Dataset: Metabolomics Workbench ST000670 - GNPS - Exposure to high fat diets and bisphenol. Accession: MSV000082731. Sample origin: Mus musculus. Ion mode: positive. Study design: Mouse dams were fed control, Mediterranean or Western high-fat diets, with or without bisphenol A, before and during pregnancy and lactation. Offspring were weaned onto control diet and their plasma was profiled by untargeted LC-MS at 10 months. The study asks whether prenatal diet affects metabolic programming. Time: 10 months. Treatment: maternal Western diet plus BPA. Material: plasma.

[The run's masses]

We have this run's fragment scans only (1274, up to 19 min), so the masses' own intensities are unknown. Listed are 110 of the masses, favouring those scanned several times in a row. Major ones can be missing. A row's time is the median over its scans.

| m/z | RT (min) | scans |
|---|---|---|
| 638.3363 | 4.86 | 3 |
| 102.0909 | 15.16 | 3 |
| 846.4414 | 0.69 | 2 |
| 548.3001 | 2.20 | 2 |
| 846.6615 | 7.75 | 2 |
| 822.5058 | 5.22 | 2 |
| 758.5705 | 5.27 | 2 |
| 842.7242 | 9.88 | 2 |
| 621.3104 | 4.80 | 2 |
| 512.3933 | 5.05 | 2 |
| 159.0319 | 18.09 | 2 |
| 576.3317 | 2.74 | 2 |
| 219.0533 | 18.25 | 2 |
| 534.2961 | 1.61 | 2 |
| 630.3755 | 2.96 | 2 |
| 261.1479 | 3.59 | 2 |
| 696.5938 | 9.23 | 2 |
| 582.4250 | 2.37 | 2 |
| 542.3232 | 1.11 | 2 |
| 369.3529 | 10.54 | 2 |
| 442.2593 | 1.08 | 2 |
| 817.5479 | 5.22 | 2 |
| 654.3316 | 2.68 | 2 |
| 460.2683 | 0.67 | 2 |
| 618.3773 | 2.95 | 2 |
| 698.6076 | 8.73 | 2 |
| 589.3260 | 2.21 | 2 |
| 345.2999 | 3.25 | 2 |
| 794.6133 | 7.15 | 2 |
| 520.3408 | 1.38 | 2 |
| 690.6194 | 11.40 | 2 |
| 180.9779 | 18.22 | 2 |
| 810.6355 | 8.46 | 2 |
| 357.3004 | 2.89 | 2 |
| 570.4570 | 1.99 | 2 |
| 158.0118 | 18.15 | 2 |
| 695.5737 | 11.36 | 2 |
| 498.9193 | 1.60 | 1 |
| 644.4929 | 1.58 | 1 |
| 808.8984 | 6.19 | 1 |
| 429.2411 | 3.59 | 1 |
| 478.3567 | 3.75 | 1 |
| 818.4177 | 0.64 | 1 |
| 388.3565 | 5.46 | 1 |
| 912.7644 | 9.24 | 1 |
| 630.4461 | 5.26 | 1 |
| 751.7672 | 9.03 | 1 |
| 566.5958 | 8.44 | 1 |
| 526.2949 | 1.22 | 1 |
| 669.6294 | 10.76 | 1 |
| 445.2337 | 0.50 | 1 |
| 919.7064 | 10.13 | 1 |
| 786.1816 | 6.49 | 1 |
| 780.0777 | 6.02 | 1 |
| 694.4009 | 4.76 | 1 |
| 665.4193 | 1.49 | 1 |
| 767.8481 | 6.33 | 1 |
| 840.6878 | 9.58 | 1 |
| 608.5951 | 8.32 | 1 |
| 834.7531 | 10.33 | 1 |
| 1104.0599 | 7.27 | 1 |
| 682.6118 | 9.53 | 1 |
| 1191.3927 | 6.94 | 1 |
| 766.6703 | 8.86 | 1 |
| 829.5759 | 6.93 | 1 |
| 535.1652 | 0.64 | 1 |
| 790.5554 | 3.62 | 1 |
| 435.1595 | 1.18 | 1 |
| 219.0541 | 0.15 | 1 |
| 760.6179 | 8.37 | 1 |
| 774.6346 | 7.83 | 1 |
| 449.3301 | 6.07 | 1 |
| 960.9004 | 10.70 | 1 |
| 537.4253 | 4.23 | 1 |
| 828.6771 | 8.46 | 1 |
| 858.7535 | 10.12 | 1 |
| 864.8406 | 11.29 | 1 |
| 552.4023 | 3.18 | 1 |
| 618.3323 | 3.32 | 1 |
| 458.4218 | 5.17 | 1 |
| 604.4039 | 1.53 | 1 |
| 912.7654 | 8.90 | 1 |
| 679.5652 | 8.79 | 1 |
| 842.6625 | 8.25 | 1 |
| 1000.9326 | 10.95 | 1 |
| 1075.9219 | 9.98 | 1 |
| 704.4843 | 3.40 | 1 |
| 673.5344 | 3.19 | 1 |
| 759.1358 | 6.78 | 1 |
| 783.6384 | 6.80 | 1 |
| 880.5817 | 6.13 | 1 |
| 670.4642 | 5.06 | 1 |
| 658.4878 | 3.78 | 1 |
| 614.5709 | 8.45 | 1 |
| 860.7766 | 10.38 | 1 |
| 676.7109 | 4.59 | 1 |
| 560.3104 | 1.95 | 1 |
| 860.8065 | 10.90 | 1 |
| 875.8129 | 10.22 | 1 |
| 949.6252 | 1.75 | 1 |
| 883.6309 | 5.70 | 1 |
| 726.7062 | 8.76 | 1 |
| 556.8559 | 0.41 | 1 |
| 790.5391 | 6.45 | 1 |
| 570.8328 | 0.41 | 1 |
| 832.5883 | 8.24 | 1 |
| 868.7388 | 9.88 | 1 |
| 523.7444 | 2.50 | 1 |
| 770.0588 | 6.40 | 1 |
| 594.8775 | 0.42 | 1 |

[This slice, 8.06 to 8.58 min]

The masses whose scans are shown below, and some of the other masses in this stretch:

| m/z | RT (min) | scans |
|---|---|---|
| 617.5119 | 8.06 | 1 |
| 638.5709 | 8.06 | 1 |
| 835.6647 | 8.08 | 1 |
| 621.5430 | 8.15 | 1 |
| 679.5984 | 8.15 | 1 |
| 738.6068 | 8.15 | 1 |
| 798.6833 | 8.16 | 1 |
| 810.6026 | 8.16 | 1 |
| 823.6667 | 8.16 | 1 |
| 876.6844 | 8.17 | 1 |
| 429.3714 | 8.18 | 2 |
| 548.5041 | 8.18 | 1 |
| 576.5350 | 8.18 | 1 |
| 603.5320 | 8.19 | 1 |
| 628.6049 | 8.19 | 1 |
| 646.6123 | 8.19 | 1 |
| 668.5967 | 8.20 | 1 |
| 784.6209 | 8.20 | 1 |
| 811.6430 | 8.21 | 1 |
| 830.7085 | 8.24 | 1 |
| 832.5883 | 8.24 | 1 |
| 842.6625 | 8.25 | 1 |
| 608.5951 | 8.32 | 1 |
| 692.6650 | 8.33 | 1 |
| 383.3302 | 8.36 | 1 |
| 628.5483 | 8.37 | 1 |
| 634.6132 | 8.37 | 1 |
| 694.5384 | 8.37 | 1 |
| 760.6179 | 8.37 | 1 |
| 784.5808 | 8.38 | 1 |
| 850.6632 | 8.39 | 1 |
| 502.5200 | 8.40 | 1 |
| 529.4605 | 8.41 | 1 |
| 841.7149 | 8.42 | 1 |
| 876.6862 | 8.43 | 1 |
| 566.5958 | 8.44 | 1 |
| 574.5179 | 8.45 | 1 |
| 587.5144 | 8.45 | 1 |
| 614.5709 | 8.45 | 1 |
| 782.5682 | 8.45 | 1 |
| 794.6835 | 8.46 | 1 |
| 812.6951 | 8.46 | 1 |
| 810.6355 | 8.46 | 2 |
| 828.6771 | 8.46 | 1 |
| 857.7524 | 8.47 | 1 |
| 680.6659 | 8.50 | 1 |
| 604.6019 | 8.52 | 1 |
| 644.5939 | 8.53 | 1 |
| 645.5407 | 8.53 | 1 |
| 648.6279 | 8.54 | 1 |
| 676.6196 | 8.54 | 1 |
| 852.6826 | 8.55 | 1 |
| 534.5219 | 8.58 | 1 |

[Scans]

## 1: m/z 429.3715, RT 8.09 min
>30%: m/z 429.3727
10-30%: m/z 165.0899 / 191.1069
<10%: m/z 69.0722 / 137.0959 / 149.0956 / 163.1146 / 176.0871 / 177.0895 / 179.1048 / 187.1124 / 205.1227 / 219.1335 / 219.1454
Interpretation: The ion is C29H49O2+. Confidence 0.98. Class: Prenol lipids.
Assigned peaks:
- 429.3727 = C29H49O2+ (precursor)
- 205.1227 = C13H17O2+
- 191.1069 = C12H15O2+
- 187.1124 = C13H15O+
- 177.0895 = C11H13O2+
- 165.0899 = C10H13O2+
- 149.0956 = C10H13O+
- 137.0959 = C9H13O+
Structure candidates for C29H48O2 [M+H]+, most likely first:
- Cc1c(C)c2c(c(C)c1O)CCC(C)(C=CCC(C)CCCC(C)CCCC(C)C)O2: 0.26
- something else: 0.74

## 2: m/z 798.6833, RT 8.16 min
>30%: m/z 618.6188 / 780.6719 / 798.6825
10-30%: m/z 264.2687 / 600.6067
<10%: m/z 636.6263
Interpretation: The ion is C47H92NO8+. Confidence 1.00. Class: Sphingolipids.
Assigned peaks:
- 798.6825 = C47H92NO8+ (precursor)
- 780.6719 = C47H90NO7+
- 636.6263 = C41H82NO3+
- 618.6188 = C41H80NO2+
- 600.6067 = C41H78NO+
- 264.2687 = C18H34N+

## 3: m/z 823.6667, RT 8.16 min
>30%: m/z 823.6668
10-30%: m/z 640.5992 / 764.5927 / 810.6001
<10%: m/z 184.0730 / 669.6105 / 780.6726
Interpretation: Likely formula C46H93N2O6P ([M+Na]+, ion C46H93N2NaO6P+). Confidence 0.95. Class: Sphingolipids.
Assigned peaks:
- 823.6668 = C46H93N2NaO6P+ (precursor)
- 764.5927 = C43H84NNaO6P+

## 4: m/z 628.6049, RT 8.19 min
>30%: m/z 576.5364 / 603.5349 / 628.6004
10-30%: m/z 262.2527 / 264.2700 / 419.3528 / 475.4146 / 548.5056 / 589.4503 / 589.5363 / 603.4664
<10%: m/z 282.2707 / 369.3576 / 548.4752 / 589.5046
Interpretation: Tentative composition C42H78NO2+. This ion alone may not settle the call. Much of the strong signal is not assigned to this ion.

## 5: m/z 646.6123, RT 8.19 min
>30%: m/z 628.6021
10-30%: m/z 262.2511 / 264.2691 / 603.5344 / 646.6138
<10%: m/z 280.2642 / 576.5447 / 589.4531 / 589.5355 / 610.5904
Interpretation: The ion is C42H80NO3+. Confidence 0.99. Class: Sphingolipids.
Assigned peaks:
- 646.6138 = C42H80NO3+ (precursor)
- 628.6021 = C42H78NO2+
- 610.5904 = C42H76NO+
- 280.2642 = C18H34NO+
- 264.2691 = C18H34N+
- 262.2511 = C18H32N+

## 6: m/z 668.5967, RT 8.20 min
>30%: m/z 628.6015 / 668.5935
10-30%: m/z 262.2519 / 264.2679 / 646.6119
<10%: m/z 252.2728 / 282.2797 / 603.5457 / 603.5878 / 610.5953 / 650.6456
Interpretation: Likely formula C42H79NO3 ([M+Na]+, ion C42H79NNaO3+). Confidence 0.95. Class: Sphingolipids.
Assigned peaks:
- 668.5935 = C42H79NNaO3+ (precursor)
- 282.2797 = C18H36NO+

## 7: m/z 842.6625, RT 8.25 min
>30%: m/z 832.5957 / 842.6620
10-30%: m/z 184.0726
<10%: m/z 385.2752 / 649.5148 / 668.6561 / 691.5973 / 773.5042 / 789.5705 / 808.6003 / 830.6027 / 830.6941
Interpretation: phosphatidylcholine; PC 40:2; C48H92NO8P; [M+H]+.
Assigned peaks:
- 842.6620 = C48H93NO8P+ (precursor)
- 668.6561 = C42H86NO4+
- 649.5148 = C36H74O7P+
- 385.2752 = C25H37O3+
- 184.0726 = C5H15NO4P+

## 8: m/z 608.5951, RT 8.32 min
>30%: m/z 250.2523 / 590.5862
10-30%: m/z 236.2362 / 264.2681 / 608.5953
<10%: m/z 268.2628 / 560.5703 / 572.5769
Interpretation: The ion is C39H78NO3+. Confidence 1.00. Class: Sphingolipids.
Assigned peaks:
- 608.5953 = C39H78NO3+ (precursor)
- 590.5862 = C39H76NO2+
- 572.5769 = C39H74NO+
- 268.2628 = C17H34NO+
- 264.2681 = C18H34N+
- 250.2523 = C17H32N+
- 236.2362 = C16H30N+

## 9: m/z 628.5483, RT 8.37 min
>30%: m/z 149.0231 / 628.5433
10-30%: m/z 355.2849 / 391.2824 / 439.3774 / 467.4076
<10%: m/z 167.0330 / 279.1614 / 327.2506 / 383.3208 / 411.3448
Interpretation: Lipid: TG 34:0 (C37H70O6, [M+NH4]+).
Assigned peaks:
- 467.4076 = C29H55O4+
- 439.3774 = C27H51O4+
- 411.3448 = C25H47O4+
- 355.2849 = C21H39O4+
- 327.2506 = C19H35O4+
- 167.0330 = C8H7O4+
- 149.0231 = C8H5O3+

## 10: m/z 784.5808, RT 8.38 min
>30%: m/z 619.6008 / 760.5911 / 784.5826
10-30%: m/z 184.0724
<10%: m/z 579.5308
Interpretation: Tentative composition C44H83NO8P+.

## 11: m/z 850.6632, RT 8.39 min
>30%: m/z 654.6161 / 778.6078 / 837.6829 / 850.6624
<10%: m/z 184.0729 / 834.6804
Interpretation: Tentative composition C50H93NO7P+. This scan alone may not settle the call.

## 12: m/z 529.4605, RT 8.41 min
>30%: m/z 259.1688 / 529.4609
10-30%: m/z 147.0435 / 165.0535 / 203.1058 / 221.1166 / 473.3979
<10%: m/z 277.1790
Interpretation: Tentatively CCCCCCCCCCCCCCCCCCOC(=O)C=Cc1cc(C(C)(C)C)c(O)c(C(C)(C)C)c1 or a related isomer (C35H60O3, [M+H]+). Confidence 0.67.
Assigned peaks:
- 529.4609 = C35H61O3+ (precursor)
- 473.3979 = C31H53O3+
- 277.1790 = C17H25O3+
- 259.1688 = C17H23O2+
- 221.1166 = C13H17O3+
- 203.1058 = C13H15O2+
- 165.0535 = C9H9O3+
- 147.0435 = C9H7O2+

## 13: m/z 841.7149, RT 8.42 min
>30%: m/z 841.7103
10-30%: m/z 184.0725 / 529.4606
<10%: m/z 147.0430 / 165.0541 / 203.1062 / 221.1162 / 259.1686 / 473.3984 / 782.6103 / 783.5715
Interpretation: [M+H]+ of SM 44:2;O2, C49H97N2O6P. Confidence 1.00.
Assigned peaks:
- 841.7103 = C49H98N2O6P+ (precursor)
- 259.1686 = C17H23O2+
- 221.1162 = C13H17O3+
- 203.1062 = C13H15O2+
- 184.0725 = C5H15NO4P+
- 165.0541 = C9H9O3+
- 147.0430 = C9H7O2+

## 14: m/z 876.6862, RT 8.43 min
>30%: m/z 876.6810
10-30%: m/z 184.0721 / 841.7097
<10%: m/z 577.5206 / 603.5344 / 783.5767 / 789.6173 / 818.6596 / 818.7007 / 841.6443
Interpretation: Lipid: PC O-44:6 (C52H94NO7P, [M+H]+).
Assigned peaks:
- 876.6810 = C52H95NO7P+ (precursor)
- 841.6443 = C52H90O6P+
- 789.6173 = C48H86O6P+
- 603.5344 = C39H71O4+
- 577.5206 = C37H69O4+
- 184.0721 = C5H15NO4P+

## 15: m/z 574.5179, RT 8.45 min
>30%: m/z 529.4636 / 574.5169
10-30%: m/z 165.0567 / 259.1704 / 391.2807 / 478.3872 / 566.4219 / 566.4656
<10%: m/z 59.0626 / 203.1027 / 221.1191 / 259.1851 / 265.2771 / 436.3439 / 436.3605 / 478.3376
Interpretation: The ion is C37H68NO3+. This scan alone may not settle the call.

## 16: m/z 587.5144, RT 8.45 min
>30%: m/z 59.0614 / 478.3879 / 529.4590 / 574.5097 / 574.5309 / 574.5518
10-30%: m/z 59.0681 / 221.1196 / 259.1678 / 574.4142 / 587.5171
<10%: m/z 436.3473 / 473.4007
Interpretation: Tentative composition C37H67N2O3+. This ion alone may not settle the call. Confidence 0.70.
Assigned peaks:
- 587.5171 = C37H67N2O3+ (precursor)
- 529.4590 = C35H61O3+
- 473.4007 = C31H53O3+
- 259.1678 = C17H23O2+
- 59.0614 = C2H7N2+

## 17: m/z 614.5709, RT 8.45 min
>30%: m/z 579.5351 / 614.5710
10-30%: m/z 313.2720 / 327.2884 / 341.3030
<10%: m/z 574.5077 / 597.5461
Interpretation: DG 34:0, C37H72O5, [M+NH4]+; diacylglycerol by its class-specific fragments.
Assigned peaks:
- 614.5710 = C37H76NO5+ (precursor)
- 597.5461 = C37H73O5+
- 579.5351 = C37H71O4+
- 341.3030 = C21H41O3+
- 327.2884 = C20H39O3+
- 313.2720 = C19H37O3+

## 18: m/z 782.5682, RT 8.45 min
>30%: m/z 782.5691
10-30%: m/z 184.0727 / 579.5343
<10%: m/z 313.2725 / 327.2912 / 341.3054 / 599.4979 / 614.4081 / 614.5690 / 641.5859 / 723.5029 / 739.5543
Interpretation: Likely the lipid PC 36:4 (C44H80NO8P, [M+H]+). Confidence 0.78.
Assigned peaks:
- 782.5691 = C44H81NO8P+ (precursor)
- 641.5859 = C43H77O3+
- 579.5343 = C37H71O4+
- 341.3054 = C21H41O3+
- 327.2912 = C20H39O3+
- 313.2725 = C19H37O3+
- 184.0727 = C5H15NO4P+

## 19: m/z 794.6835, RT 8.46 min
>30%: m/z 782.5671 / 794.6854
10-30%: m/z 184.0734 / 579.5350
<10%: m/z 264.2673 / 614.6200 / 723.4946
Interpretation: The ion is C48H92NO7+. This scan alone may not settle the call. Much of the strong signal is not assigned to this ion.

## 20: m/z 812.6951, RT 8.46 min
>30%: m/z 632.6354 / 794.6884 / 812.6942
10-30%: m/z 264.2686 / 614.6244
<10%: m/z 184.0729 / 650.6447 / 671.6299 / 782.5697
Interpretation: The ion is C48H94NO8+. Confidence 1.00. Class: Sphingolipids.
Assigned peaks:
- 812.6942 = C48H94NO8+ (precursor)
- 794.6884 = C48H92NO7+
- 671.6299 = C45H83O3+
- 650.6447 = C42H84NO3+
- 632.6354 = C42H82NO2+
- 614.6244 = C42H80NO+
- 264.2686 = C18H34N+

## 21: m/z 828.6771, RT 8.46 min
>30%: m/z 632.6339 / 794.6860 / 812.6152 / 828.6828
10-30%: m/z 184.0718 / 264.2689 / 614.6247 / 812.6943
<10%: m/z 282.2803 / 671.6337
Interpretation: Tentative composition C48H95NO7P+. This scan alone may not settle the call.

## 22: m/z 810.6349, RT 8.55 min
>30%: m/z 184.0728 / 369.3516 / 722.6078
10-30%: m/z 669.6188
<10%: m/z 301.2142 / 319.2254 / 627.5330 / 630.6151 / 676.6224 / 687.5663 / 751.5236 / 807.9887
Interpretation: Tentative composition C47H89NO7P+. This scan alone may not settle the call. Confidence 0.75.
Assigned peaks:
- 687.5663 = C40H80O6P+
- 676.6224 = C43H82NO4+
- 669.6188 = C45H81O3+
- 627.5330 = C41H71O4+
- 369.3516 = C27H45+
- 319.2254 = C20H31O3+
- 301.2142 = C20H29O2+
- 184.0728 = C5H15NO4P+

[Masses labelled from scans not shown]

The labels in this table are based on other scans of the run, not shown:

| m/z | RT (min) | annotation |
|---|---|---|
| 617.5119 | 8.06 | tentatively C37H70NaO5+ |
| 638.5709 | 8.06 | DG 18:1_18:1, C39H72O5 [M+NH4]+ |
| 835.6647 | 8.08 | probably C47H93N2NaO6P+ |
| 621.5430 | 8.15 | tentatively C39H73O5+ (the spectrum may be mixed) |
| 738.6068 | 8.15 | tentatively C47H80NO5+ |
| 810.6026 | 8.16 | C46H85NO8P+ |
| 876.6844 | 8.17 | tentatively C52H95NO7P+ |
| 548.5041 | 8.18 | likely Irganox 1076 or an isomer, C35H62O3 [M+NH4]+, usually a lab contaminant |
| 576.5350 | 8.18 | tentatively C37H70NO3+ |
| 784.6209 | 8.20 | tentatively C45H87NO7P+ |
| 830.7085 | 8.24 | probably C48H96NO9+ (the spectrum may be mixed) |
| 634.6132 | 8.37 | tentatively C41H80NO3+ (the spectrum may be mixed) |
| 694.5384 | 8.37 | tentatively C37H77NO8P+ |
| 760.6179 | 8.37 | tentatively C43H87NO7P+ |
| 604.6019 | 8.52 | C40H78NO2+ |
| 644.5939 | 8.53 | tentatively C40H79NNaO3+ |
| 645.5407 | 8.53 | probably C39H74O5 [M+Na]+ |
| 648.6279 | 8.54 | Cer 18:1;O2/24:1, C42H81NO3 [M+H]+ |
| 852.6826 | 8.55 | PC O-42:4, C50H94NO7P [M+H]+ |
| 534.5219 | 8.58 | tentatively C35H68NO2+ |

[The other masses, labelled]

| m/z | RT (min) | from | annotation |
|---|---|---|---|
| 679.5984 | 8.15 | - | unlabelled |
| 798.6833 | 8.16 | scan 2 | C47H92NO8+ |
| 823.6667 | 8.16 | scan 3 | probably C46H93N2O6P [M+Na]+ |
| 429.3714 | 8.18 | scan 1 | C29H49O2+ |
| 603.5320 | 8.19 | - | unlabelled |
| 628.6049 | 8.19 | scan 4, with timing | probably [M+H-H2O]+ of the molecule that gives 668.5967 (C42H79NO3) |
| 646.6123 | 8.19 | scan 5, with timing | probably [M+H]+ of the molecule that gives 668.5967 (C42H79NO3) |
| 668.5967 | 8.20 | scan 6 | probably C42H79NO3 [M+Na]+ |
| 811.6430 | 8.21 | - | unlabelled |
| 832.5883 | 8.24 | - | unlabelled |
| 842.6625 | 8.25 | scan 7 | PC 40:2, C48H92NO8P [M+H]+ |
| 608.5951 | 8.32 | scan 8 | C39H78NO3+ |
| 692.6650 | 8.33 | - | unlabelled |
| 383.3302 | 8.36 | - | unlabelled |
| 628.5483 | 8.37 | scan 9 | TG 34:0, C37H70O6 [M+NH4]+ |
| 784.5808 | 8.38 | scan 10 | tentatively C44H83NO8P+ |
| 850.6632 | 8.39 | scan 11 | tentatively C50H93NO7P+ |
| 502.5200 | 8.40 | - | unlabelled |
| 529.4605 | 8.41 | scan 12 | tentatively CCCCCCCCCCCCCCCCCCOC(=O)C=Cc1cc(C(C)(C)C)c(O)c(C(C)(C)C)c1 or an isomer, C35H60O3 [M+H]+, usually a lab contaminant |
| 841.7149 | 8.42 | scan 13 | SM 44:2;O2, C49H97N2O6P [M+H]+ |
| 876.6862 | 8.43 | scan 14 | PC O-44:6, C52H94NO7P [M+H]+ |
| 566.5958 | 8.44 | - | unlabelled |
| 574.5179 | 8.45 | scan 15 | probably C37H68NO3+ |
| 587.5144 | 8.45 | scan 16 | tentatively C37H67N2O3+ |
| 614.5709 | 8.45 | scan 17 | DG 34:0, C37H72O5 [M+NH4]+ |
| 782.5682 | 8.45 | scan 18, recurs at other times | likely PC 36:4, C44H80NO8P [M+H]+ (perhaps background, or a peak's tail) |
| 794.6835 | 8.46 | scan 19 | probably C48H92NO7+ (the spectrum may be mixed) |
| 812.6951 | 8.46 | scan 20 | C48H94NO8+ |
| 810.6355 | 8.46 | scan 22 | tentatively C47H89NO7P+ |
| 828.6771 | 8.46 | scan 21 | tentatively C48H95NO7P+ |
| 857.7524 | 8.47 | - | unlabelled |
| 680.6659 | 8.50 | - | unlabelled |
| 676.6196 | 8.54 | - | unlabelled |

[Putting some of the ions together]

- At 8.20 min, 3 masses probably come from one molecule, C42H79NO3: 668.5967 [M+Na]+, 646.6123 [M+H]+ and 628.6049 [M+H-H2O]+.